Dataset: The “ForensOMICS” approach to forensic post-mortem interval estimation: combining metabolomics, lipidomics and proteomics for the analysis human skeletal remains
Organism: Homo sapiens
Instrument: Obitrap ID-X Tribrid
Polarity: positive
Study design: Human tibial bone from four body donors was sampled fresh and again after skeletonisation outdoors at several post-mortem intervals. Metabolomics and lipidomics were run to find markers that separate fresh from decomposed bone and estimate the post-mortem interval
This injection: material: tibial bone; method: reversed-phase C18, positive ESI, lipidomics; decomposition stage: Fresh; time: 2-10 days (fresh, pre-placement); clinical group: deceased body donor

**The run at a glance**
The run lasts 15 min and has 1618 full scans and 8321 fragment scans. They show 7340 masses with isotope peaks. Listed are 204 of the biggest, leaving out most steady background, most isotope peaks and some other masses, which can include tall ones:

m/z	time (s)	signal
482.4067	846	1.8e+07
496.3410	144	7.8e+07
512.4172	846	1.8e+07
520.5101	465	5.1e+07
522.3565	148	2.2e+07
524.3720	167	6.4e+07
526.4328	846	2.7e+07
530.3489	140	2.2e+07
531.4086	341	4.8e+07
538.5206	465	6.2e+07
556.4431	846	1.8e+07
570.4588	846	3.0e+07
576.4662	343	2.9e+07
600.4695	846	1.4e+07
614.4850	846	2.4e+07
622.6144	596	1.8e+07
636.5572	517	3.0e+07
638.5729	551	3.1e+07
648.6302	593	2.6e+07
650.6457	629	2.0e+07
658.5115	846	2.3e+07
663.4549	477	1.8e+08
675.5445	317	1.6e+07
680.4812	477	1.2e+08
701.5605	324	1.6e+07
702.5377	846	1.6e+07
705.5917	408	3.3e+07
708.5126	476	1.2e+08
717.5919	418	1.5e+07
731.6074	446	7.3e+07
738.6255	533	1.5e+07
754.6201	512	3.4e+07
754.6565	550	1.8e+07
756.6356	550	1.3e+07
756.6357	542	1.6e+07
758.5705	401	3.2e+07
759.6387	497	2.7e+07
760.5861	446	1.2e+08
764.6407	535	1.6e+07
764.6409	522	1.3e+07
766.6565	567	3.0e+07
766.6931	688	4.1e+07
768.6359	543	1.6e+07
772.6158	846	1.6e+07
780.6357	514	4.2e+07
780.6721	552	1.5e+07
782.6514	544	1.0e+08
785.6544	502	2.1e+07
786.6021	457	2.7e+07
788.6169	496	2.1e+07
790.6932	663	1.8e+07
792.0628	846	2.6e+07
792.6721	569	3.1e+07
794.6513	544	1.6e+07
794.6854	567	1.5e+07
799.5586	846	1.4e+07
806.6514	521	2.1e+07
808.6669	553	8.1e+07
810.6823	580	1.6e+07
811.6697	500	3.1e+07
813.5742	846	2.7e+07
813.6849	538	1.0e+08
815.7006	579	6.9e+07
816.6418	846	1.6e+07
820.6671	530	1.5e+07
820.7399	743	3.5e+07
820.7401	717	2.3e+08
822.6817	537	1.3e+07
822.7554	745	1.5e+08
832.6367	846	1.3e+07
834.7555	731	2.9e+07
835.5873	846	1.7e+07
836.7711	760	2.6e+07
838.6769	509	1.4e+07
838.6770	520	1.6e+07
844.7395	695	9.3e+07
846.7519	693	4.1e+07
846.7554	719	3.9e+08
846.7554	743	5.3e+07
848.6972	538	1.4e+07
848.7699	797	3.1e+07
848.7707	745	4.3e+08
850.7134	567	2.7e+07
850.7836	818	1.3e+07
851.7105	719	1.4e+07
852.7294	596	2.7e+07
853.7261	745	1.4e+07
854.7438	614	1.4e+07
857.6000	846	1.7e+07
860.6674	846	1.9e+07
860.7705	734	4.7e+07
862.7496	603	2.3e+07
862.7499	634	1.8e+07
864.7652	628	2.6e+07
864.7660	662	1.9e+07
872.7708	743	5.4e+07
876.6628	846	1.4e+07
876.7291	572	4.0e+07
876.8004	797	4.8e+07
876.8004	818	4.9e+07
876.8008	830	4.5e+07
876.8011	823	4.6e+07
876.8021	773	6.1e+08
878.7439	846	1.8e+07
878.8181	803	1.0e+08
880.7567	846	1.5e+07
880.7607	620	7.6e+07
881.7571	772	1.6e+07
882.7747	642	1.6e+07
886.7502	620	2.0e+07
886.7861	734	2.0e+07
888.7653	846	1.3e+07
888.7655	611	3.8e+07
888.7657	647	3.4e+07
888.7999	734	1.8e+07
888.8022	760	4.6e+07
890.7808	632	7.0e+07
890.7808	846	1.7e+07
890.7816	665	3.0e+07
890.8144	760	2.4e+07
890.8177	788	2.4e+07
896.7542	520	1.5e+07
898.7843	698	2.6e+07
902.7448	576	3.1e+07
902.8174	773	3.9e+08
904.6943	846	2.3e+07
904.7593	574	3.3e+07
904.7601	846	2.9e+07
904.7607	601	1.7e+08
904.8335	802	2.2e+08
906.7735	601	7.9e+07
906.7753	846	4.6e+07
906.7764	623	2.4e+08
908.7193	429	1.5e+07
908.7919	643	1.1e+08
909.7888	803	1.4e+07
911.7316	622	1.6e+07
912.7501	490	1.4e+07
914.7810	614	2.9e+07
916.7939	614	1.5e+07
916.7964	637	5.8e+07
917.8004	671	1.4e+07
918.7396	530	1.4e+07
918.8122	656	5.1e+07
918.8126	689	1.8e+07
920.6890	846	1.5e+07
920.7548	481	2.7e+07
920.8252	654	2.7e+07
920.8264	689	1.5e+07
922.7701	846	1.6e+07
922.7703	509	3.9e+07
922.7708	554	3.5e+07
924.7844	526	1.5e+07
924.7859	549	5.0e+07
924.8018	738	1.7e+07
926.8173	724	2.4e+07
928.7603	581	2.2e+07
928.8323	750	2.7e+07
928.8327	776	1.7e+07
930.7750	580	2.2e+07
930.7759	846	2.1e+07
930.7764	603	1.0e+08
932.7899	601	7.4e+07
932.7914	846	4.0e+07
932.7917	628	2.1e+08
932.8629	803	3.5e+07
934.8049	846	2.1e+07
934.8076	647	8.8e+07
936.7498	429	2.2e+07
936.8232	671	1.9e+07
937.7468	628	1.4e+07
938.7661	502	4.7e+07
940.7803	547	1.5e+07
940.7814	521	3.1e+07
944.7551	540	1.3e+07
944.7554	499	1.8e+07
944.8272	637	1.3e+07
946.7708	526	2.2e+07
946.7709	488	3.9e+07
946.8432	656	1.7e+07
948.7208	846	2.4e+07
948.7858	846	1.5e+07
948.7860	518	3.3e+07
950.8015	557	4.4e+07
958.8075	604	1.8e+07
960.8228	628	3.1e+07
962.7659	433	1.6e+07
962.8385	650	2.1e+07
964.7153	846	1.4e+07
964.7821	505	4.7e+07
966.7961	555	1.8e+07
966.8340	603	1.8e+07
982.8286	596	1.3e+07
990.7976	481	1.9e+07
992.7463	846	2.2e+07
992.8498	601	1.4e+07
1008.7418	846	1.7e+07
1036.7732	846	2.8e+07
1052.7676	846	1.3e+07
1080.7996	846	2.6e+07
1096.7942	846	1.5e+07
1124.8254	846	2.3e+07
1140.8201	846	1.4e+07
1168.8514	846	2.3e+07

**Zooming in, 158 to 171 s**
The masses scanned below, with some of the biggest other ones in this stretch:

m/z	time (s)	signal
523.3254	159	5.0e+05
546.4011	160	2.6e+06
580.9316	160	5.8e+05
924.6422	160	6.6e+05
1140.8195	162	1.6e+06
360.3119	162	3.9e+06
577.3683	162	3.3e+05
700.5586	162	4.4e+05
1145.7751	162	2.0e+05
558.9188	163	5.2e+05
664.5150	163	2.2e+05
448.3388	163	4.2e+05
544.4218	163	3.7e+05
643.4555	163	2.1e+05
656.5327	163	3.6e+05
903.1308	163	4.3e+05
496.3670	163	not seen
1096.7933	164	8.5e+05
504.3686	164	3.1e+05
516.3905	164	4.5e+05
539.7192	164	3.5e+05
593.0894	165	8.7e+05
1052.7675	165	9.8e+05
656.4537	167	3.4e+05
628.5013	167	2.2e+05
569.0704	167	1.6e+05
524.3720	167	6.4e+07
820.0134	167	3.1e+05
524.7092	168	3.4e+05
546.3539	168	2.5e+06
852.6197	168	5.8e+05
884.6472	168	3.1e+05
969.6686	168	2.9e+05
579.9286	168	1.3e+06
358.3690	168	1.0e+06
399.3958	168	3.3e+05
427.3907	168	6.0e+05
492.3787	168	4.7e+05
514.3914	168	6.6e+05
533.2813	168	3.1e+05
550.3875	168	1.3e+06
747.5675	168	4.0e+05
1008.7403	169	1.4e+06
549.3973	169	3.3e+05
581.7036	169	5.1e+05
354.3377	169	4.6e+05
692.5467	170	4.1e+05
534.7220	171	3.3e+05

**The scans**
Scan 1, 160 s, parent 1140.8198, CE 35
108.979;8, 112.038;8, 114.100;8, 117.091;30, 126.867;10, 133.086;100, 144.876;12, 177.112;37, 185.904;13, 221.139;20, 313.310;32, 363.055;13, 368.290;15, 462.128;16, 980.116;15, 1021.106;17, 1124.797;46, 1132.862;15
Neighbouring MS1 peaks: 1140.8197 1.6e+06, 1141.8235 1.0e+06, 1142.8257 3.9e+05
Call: Tentatively Polyethylene glycol cetyl ether, CCCCCCCCCCCCCCCCOCCOCCOCCOCCOCCOCCOCCOCCOCCOCCOCCOCCOCCOCCOCCOCCOCCOCCOCCOCCO or a related isomer (C56H114O21, [M+NH4]+). Confidence 0.57.

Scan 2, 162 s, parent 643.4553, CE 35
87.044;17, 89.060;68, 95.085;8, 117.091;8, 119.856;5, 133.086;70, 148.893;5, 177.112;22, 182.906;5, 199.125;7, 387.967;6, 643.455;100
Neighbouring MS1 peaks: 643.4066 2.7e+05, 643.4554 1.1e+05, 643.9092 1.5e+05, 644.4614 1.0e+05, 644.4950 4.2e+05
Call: Fragments with one fitting formula: 117.091 C6H13O2+, 95.085 C7H11+, 89.060 C4H9O2+, 87.044 C4H7O2+. Commonly read as 89.060 (polyethylene glycol unit), though other structures fit. No confident formula. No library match. The spectrum may be mixed.

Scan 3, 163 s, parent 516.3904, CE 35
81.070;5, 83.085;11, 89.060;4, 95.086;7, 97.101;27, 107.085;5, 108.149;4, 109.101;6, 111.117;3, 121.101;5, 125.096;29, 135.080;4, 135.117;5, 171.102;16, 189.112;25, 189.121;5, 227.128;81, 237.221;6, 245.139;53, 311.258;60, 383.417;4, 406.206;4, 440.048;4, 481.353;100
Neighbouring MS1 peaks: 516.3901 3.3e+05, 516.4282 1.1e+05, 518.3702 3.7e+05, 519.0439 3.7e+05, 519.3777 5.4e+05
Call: Neutral losses: H2O + NH3 to 481.353. Tentative composition C28H54NO7+.

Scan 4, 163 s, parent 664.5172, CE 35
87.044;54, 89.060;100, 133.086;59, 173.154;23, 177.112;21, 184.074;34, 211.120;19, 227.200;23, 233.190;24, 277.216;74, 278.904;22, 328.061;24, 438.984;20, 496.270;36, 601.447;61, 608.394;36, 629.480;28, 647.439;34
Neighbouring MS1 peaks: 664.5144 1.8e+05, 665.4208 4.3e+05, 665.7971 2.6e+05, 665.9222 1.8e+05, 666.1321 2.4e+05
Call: Neutral losses: H2O + NH3 to 629.480. Fragments with one fitting formula: 173.154 C10H21O2+, 89.060 C4H9O2+, 87.044 C4H7O2+. Commonly read as 89.060 (polyethylene glycol unit), though other structures fit. No confident formula. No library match.

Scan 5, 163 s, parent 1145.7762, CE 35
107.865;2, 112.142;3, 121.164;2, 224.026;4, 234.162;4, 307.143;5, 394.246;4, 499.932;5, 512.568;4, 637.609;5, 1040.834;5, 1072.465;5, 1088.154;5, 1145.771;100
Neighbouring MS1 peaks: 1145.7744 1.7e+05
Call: Tentative composition C56H114NaO21+. This ion alone may not settle the call.

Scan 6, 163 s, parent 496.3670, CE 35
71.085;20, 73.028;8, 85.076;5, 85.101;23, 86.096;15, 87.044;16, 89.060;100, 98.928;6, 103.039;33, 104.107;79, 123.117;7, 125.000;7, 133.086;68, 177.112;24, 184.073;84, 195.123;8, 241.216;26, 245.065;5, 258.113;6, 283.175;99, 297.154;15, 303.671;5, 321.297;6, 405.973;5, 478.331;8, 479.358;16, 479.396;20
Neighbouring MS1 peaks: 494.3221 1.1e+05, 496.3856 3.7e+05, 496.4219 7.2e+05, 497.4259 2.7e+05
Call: Fragments with one fitting formula: 104.107 C5H14NO+, 103.039 C4H7O3+, 89.060 C4H9O2+, 85.101 C6H13+, 71.085 C5H11+. Commonly read as 104.107 (choline), 89.060 (polyethylene glycol unit), though other structures fit. No confident formula. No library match.

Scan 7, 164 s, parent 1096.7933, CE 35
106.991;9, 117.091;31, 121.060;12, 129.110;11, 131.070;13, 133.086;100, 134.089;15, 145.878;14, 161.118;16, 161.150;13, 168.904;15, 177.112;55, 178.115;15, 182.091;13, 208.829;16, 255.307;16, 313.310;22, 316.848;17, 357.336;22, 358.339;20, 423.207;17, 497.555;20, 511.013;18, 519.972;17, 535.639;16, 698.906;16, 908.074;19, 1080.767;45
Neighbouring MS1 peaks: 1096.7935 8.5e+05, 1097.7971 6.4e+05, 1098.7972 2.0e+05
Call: Fragments with one fitting formula: 161.118 C8H17O3+, 117.091 C6H13O2+. No confident formula. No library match.

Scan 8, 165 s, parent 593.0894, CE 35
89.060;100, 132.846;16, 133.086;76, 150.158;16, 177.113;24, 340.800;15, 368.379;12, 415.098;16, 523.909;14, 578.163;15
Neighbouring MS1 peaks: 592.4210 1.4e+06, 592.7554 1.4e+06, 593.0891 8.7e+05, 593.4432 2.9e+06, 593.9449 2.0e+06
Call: Fragments with one fitting formula: 89.060 C4H9O2+. Commonly read as 89.060 (polyethylene glycol unit), though other structures fit. No confident formula. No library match. The spectrum may be mixed.

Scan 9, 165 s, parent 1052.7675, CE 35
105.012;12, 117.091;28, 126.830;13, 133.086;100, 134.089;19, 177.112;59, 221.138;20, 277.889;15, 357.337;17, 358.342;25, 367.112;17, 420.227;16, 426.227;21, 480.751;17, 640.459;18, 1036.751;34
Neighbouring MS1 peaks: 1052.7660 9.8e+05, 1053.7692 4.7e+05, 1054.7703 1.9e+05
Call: Fragments with one fitting formula: 117.091 C6H13O2+. No confident formula. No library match.

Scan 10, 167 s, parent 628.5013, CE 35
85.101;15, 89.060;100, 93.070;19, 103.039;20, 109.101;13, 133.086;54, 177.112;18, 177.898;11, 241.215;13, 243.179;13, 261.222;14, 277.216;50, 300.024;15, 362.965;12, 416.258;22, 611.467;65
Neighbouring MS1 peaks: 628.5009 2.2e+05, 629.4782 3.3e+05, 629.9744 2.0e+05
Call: Tentative composition C32H70NO10+. This spectrum alone may not be enough to confirm it. Confidence 0.52.

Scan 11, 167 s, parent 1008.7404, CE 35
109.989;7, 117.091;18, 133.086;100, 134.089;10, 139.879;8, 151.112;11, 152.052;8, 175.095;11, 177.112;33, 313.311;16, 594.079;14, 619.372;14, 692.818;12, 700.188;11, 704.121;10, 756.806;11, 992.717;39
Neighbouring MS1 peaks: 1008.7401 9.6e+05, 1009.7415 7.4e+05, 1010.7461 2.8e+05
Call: Fragments with one fitting formula: 151.112 C10H15O+, 117.091 C6H13O2+. No confident formula. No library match.

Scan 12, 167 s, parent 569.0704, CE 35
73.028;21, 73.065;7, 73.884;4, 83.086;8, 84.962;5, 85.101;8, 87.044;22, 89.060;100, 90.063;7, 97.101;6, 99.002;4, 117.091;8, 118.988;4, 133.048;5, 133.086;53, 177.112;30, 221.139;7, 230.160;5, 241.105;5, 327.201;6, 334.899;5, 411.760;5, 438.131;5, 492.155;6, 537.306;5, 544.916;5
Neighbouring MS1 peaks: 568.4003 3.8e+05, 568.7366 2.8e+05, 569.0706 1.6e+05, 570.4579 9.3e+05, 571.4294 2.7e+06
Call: Fragments with one fitting formula: 117.091 C6H13O2+, 89.060 C4H9O2+, 87.044 C4H7O2+, 83.086 C6H11+, 73.028 C3H5O2+. Commonly read as 89.060 (polyethylene glycol unit), though other structures fit. Candidate ion formulas, none certain: C25H22KO13+ 0.24; C24H22ClO14+ 0.14. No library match. The spectrum may be mixed.

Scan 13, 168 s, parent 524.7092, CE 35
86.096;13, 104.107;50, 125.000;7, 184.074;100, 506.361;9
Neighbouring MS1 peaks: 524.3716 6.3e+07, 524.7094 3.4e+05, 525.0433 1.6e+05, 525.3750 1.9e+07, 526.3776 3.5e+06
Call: Fragments with one fitting formula: 104.107 C5H14NO+, 86.096 C5H12N+. Commonly read as 104.107 (choline), though other structures fit. No confident formula. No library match. The spectrum may be mixed.

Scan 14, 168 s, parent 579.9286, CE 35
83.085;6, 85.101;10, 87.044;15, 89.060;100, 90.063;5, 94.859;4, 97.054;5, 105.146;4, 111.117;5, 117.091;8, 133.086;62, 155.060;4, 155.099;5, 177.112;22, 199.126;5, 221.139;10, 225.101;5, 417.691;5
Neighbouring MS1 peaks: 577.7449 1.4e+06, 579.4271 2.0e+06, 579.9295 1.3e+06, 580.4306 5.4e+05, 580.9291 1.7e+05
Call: Fragments with one fitting formula: 117.091 C6H13O2+, 89.060 C4H9O2+, 87.044 C4H7O2+, 85.101 C6H13+, 83.085 C6H11+. Commonly read as 89.060 (polyethylene glycol unit), though other structures fit. No confident formula. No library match. The spectrum may be mixed.

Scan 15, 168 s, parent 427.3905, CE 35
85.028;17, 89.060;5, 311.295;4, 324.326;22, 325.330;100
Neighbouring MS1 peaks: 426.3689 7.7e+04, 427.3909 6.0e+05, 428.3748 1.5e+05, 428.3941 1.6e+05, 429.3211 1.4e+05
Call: Tentative composition C25H51N2O3+. A better scan would help confirm this. Some main peaks are unassigned, so the spectrum may be mixed.

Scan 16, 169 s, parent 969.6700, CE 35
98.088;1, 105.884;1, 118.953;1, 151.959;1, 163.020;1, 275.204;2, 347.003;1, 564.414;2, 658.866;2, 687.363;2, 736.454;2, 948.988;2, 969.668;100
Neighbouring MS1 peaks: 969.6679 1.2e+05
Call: Tentative composition C48H98NaO17+. This ion alone may not settle the call.

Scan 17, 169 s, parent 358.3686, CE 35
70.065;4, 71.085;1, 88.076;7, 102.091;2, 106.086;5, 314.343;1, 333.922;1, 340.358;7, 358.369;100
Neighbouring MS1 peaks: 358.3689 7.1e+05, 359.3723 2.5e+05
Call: Level 3: related to the [M+H]+ ion of Lauryldiethanolamine, CCCCCCCCCCCCN(CCO)CCO, with +C6H12 (+84.0939 Da). That gives C22H47NO2 ([M+H]+). The link is tentative.

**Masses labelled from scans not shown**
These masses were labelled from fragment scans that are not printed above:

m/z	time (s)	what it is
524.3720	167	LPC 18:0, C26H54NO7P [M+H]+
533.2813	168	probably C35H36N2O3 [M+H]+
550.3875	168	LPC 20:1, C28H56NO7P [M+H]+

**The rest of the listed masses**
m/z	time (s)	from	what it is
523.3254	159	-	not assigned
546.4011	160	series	likely an ethoxylated polymer, one of a series with steps of C2H4O
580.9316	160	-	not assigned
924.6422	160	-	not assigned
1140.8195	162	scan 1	tentatively Polyethylene glycol cetyl ether or an isomer, C56H114O21 [M+NH4]+, usually a lab contaminant
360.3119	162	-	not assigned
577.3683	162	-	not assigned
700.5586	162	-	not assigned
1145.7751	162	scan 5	tentatively C56H114NaO21+
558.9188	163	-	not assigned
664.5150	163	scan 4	not assigned
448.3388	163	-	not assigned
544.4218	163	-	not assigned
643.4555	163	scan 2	not assigned
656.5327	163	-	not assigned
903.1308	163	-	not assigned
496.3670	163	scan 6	not assigned
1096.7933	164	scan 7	not assigned
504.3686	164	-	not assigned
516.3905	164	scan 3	tentatively C28H54NO7+
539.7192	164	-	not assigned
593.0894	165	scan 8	not assigned
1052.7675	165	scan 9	not assigned
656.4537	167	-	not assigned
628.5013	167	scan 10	tentatively C32H70NO10+
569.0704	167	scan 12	not assigned
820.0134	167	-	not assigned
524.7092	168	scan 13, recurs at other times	not assigned (perhaps background, or a peak's tail)
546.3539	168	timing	probably [M+Na]+ of the molecule that gives 524.3720 (LPC 18:0)
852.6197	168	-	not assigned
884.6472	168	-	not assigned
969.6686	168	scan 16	tentatively C48H98NaO17+
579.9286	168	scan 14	not assigned
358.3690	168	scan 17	probably C22H47NO2 [M+H]+
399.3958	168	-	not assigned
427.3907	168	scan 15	tentatively C25H51N2O3+ (the spectrum may be mixed)
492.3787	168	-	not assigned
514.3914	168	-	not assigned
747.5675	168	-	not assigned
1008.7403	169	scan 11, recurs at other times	not assigned (perhaps background, or a peak's tail)
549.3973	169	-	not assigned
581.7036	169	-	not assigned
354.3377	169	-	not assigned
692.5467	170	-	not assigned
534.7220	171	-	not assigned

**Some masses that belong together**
- At 167 s, 2 masses probably come from one molecule, LPC 18:0 (C26H54NO7P): 524.3720 [M+H]+ and 546.3539 [M+Na]+.